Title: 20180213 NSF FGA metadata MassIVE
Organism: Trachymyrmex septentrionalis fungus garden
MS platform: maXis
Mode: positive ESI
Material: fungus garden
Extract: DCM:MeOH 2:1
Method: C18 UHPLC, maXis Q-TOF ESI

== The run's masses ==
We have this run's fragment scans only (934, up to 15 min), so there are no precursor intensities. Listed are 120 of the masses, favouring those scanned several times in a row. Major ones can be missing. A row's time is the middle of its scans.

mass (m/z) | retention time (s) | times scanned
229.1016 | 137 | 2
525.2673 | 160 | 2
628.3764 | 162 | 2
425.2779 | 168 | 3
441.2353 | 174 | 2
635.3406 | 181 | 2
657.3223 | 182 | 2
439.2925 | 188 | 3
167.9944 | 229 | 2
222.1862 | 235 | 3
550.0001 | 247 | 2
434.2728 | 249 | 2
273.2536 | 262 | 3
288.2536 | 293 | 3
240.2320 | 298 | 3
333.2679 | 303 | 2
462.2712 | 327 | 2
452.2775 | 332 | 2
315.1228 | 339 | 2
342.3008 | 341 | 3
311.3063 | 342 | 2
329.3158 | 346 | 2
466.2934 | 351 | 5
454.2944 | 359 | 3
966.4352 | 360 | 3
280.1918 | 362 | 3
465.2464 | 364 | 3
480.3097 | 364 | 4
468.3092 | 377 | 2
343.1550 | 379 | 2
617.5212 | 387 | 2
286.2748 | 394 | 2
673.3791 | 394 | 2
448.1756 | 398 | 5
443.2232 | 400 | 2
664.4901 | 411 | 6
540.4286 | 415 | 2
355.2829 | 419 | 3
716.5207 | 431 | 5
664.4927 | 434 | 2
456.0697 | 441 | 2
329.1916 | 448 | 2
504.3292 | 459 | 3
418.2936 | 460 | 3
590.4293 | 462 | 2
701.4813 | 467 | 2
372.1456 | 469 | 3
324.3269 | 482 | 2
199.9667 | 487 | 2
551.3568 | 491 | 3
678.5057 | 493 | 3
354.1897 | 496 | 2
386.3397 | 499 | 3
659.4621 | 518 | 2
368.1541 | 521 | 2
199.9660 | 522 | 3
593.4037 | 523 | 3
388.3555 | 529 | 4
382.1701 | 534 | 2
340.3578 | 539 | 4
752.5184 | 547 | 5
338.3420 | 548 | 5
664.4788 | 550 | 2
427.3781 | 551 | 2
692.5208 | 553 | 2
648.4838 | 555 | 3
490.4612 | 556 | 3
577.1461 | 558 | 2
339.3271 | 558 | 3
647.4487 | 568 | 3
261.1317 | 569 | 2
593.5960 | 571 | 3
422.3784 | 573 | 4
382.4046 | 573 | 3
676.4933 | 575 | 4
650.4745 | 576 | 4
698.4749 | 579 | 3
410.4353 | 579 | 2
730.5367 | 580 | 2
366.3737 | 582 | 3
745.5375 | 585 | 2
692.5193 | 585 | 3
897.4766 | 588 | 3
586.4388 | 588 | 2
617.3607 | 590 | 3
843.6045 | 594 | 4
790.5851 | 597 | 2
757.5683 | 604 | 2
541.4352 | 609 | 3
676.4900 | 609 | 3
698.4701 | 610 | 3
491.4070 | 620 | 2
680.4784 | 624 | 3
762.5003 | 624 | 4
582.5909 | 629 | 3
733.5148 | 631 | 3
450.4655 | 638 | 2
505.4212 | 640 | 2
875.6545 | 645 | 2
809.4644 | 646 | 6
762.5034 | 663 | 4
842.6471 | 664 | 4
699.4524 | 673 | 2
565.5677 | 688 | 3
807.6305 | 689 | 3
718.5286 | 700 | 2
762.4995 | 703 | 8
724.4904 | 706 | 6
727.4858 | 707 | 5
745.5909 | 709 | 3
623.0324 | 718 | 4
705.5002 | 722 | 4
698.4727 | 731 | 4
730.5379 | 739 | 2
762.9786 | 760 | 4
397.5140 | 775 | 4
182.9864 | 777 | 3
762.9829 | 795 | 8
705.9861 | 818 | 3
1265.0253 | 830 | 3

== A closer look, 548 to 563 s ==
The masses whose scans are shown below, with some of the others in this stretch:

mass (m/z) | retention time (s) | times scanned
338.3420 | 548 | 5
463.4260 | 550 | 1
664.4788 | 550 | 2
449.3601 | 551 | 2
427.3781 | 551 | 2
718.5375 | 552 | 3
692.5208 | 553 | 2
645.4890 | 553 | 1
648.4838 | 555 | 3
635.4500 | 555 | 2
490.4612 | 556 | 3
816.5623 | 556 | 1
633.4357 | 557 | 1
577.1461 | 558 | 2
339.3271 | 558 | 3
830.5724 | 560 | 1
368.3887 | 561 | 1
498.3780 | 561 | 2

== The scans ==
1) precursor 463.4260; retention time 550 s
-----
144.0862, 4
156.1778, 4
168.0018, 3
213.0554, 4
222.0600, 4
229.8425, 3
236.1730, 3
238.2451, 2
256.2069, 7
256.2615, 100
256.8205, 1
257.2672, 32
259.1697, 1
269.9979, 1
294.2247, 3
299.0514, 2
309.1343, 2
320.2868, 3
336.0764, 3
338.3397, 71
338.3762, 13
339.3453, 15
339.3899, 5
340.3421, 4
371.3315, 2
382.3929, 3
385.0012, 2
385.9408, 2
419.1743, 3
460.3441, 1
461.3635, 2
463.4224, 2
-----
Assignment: Best ion formula, uncertain: C29H55N2O2+.
Structure candidates for C29H54N2O2 [M+H]+, most likely first:
  N-cyclohexyl-N-(cyclohexylcarbamoyl)hexadecanamide, CCCCCCCCCCCCCCCC(=O)N(C(=O)NC1CCCCC1)C1CCCCC1: 31%
  not listed: 69%
Assigned peaks:
  m/z 256.2615 C16H34NO+
  m/z 338.3397 C22H44NO+ (C7H11NO lost)
  m/z 338.3762 C23H48N+ (C6H7NO2 lost)
  m/z 463.4224 C29H55N2O2+ (precursor)

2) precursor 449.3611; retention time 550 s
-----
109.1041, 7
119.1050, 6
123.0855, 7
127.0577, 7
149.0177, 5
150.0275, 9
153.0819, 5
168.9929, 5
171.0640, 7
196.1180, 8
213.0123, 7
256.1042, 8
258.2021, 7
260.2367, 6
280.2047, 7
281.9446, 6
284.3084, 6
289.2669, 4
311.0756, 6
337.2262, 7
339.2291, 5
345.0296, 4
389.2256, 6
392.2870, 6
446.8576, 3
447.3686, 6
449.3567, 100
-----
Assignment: Best ion formula, uncertain: C26H50NaO4+. This ion alone may not settle the call.

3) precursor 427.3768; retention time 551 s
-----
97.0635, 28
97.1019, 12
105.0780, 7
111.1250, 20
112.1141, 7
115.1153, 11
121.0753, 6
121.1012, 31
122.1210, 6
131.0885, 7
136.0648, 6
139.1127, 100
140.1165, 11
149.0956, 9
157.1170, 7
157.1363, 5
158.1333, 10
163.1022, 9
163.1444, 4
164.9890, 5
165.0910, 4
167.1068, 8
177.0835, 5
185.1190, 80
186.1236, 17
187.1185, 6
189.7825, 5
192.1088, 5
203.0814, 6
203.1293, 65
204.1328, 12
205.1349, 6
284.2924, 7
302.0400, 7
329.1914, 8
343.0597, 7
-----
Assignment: Ion C26H51O4+, likely [M+H]+ of C26H50O4; structure open.

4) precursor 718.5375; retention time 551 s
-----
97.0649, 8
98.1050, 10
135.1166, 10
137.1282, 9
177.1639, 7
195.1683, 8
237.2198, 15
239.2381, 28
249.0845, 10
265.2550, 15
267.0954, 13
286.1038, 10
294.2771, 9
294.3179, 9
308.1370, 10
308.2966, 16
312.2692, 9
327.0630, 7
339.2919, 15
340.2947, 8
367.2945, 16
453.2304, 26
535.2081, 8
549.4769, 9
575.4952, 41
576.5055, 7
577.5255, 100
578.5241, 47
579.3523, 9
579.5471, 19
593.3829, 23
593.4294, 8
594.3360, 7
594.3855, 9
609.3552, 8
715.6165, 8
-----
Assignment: Composition C39H77NO8P+; not identified further. Class: Glycerophospholipids.
Assigned peaks:
  m/z 97.0649 C6H9O+
  m/z 135.1166 C10H15+
  m/z 177.1639 C13H21+
  m/z 237.2198 C16H29O+
  m/z 239.2381 C16H31O+
  m/z 286.1038 C9H21NO7P+
  m/z 294.2771 C19H36NO+
  m/z 308.2966 C20H38NO+
  m/z 312.2692 C22H34N+
  m/z 367.2945 C19H44O4P+
  m/z 576.5055 C33H71NO4P+ (C6H6O4 lost)
  m/z 578.5241 C33H73NO4P+ (C6H4O4 lost)

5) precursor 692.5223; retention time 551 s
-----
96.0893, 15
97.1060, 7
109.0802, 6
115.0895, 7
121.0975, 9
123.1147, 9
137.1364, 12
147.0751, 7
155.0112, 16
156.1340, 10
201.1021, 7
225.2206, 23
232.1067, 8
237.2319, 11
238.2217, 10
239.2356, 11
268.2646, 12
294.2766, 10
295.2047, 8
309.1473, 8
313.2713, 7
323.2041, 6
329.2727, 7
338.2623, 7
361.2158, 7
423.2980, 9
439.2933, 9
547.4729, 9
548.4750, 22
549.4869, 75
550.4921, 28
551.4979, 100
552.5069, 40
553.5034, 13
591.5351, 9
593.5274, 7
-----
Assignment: phosphatidylethanolamine; PE 32:0; C37H74NO8P; [M+H]+.
Assigned peaks:
  m/z 225.2206 C15H29O+
  m/z 239.2356 C16H31O+
  m/z 268.2646 C17H34NO+
  m/z 294.2766 C19H36NO+
  m/z 313.2713 C19H37O3+
  m/z 547.4729 C35H63O4+
  m/z 548.4750 C31H67NO4P+ (C6H8O4 lost)
  m/z 549.4869 C35H65O4+
  m/z 593.5274 C34H74O5P+ (C3HNO3 lost)

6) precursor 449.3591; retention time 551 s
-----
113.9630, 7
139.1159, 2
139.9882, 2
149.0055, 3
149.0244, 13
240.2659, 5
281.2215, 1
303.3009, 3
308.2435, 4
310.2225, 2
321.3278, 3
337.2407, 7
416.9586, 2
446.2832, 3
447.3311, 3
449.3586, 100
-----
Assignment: Comes out with scan 3, and together they fit one molecule, C26H50O4, as [M+H]+ there and [M+Na]+ here. The ion is then C26H50NaO4+.

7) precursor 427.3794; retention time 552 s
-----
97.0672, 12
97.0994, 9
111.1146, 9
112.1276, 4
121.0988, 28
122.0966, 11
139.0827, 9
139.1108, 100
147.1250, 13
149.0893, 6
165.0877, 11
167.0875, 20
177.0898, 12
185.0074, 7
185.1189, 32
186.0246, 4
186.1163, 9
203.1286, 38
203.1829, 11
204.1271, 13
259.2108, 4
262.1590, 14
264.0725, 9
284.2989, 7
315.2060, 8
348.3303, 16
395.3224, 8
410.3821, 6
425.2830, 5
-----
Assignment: Best ion formula, uncertain: C26H51O4+. This scan alone may not settle the call.

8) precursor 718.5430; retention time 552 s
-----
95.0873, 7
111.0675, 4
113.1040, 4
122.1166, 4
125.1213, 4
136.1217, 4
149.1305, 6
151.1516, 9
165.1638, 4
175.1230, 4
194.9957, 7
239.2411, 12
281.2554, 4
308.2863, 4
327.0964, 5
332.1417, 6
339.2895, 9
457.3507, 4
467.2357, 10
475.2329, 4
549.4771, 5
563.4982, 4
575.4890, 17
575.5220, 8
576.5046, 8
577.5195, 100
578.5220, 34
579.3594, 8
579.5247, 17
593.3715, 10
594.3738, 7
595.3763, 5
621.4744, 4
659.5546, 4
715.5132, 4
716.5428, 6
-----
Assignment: Ion C39H77NO8P+, likely [M+H]+ of C39H76NO8P; structure open. Class: Glycerophospholipids. This scan alone may not settle the call.
Assigned peaks:
  m/z 327.0964 C15H20O6P+
  m/z 339.2895 C21H39O3+
  m/z 577.5195 C37H69O4+ (C2H8NO4P lost)

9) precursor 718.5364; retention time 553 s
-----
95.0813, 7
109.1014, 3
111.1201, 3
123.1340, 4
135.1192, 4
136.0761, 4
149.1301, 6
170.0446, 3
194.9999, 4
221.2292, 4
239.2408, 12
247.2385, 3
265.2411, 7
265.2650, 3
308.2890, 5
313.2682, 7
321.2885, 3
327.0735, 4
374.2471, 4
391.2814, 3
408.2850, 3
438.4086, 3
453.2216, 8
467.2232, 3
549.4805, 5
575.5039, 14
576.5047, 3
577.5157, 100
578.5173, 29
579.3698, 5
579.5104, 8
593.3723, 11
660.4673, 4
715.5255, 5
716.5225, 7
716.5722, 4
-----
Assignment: Level 3: PE 34:1 | C39H76NO8P | [M+H]+.
Assigned peaks:
  m/z 575.5039 C37H67O4+
  m/z 577.5157 C37H69O4+ (C2H8NO4P lost)
  m/z 579.5104 C33H72O5P+ (C6H5NO3 lost)

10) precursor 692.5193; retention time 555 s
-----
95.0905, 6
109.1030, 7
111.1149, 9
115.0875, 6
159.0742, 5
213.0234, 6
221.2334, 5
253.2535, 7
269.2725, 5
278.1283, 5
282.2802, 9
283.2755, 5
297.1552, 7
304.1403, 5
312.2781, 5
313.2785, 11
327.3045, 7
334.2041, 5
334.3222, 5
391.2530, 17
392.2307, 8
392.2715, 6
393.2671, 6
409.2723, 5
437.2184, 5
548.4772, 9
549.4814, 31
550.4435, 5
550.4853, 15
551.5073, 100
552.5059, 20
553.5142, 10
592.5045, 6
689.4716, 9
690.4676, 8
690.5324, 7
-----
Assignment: Fragments are those of a phosphatidylethanolamine. Mass fits PE 32:0, C37H74NO8P, as [M+H]+. Only the total of carbons and double bonds is known.
Assigned peaks:
  m/z 253.2535 C17H33O+
  m/z 282.2802 C18H36NO+
  m/z 327.3045 C24H39+
  m/z 409.2723 C20H42O6P+
  m/z 548.4772 C31H67NO4P+ (C6H8O4 lost)
  m/z 592.5045 C33H71NO5P+ (C4H4O3 lost)

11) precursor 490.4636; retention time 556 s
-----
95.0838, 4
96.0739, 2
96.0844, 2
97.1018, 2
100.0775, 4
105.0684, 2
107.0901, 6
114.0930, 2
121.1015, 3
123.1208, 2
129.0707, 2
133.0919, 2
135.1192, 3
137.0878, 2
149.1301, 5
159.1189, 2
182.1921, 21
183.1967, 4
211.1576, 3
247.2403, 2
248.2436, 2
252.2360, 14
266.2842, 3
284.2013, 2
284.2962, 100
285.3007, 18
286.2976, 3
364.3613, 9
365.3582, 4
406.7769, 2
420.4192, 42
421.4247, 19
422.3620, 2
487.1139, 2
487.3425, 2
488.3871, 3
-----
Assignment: Candidate ion formulas, none certain: C32H60NO2+ 0.53. If C32H60NO2+: peaks explained: 420.4192 C28H54NO+, 284.2962 C18H38NO+. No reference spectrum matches.

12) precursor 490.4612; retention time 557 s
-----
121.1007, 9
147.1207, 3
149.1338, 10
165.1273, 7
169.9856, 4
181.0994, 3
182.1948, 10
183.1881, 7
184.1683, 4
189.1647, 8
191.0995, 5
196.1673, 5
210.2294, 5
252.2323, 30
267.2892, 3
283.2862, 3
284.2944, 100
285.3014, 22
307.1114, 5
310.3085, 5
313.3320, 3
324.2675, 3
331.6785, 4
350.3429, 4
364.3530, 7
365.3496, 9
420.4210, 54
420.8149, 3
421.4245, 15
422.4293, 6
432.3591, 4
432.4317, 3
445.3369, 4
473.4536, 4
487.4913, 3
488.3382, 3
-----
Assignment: Best ion formula, uncertain: C32H60NO2+.
Assigned peaks:
  m/z 121.1007 C9H13+
  m/z 165.1273 C11H17O+
  m/z 184.1683 C11H22NO+
  m/z 189.1647 C14H21+
  m/z 252.2323 C16H30NO+
  m/z 284.2944 C18H38NO+
  m/z 310.3085 C20H40NO+ (C12H20O lost)
  m/z 420.4210 C28H54NO+ (C4H6O lost)

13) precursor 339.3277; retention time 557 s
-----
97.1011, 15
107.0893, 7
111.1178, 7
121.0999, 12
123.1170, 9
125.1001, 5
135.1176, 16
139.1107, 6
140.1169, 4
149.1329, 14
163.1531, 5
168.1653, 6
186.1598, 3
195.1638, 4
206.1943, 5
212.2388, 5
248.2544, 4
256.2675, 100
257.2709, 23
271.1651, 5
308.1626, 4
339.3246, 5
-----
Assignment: By mass alone: 135.1176 C10H15+, 123.1170 C9H15+, 111.1178 C8H15+, 97.1011 C7H13+. No formula scored well. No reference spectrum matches.

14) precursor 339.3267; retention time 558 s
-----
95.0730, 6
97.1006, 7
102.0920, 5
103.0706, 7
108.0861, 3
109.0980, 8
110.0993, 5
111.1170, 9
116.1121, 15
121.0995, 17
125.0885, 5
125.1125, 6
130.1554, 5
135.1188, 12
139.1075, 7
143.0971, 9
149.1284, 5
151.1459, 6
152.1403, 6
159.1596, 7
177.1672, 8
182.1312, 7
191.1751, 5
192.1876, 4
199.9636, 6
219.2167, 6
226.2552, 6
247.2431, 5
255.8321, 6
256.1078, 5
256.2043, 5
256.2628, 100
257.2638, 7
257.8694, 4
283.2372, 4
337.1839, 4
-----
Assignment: By mass alone: 111.1170 C8H15+, 97.1006 C7H13+. No formula scored well. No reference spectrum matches.

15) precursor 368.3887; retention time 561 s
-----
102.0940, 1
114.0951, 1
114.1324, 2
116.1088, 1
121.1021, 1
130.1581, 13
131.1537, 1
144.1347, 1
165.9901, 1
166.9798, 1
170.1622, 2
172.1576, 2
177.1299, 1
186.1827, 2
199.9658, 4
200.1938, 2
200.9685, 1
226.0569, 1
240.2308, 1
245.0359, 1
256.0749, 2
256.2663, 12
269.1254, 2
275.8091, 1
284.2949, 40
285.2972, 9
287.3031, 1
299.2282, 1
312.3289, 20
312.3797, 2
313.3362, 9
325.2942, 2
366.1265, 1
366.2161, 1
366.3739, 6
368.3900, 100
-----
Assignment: Composition C24H50NO+; not identified further. This scan alone may not settle the call.

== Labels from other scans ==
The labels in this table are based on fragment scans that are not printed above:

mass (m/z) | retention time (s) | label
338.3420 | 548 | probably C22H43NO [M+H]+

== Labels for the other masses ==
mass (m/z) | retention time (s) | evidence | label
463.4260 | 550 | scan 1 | tentatively C29H55N2O2+
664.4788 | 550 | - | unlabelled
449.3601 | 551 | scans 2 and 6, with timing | probably [M+Na]+ of the molecule that gives 427.3781 (C26H50O4)
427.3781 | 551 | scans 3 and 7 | probably C26H50O4 [M+H]+
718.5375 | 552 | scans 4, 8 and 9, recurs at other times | PE 34:1, C39H76NO8P [M+H]+ (perhaps background, or a peak's tail)
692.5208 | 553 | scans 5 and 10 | PE 32:0, C37H74NO8P [M+H]+
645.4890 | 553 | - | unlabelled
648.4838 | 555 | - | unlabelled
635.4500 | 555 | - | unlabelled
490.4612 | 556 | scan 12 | tentatively C32H60NO2+
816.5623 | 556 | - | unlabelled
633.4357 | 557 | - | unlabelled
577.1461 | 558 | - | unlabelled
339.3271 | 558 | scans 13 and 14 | unlabelled
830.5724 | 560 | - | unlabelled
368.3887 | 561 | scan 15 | probably C24H50NO+
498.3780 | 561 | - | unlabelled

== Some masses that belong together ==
- At 551 s, 2 masses probably come from one molecule, C26H50O4: 427.3781 [M+H]+ and 449.3601 [M+Na]+.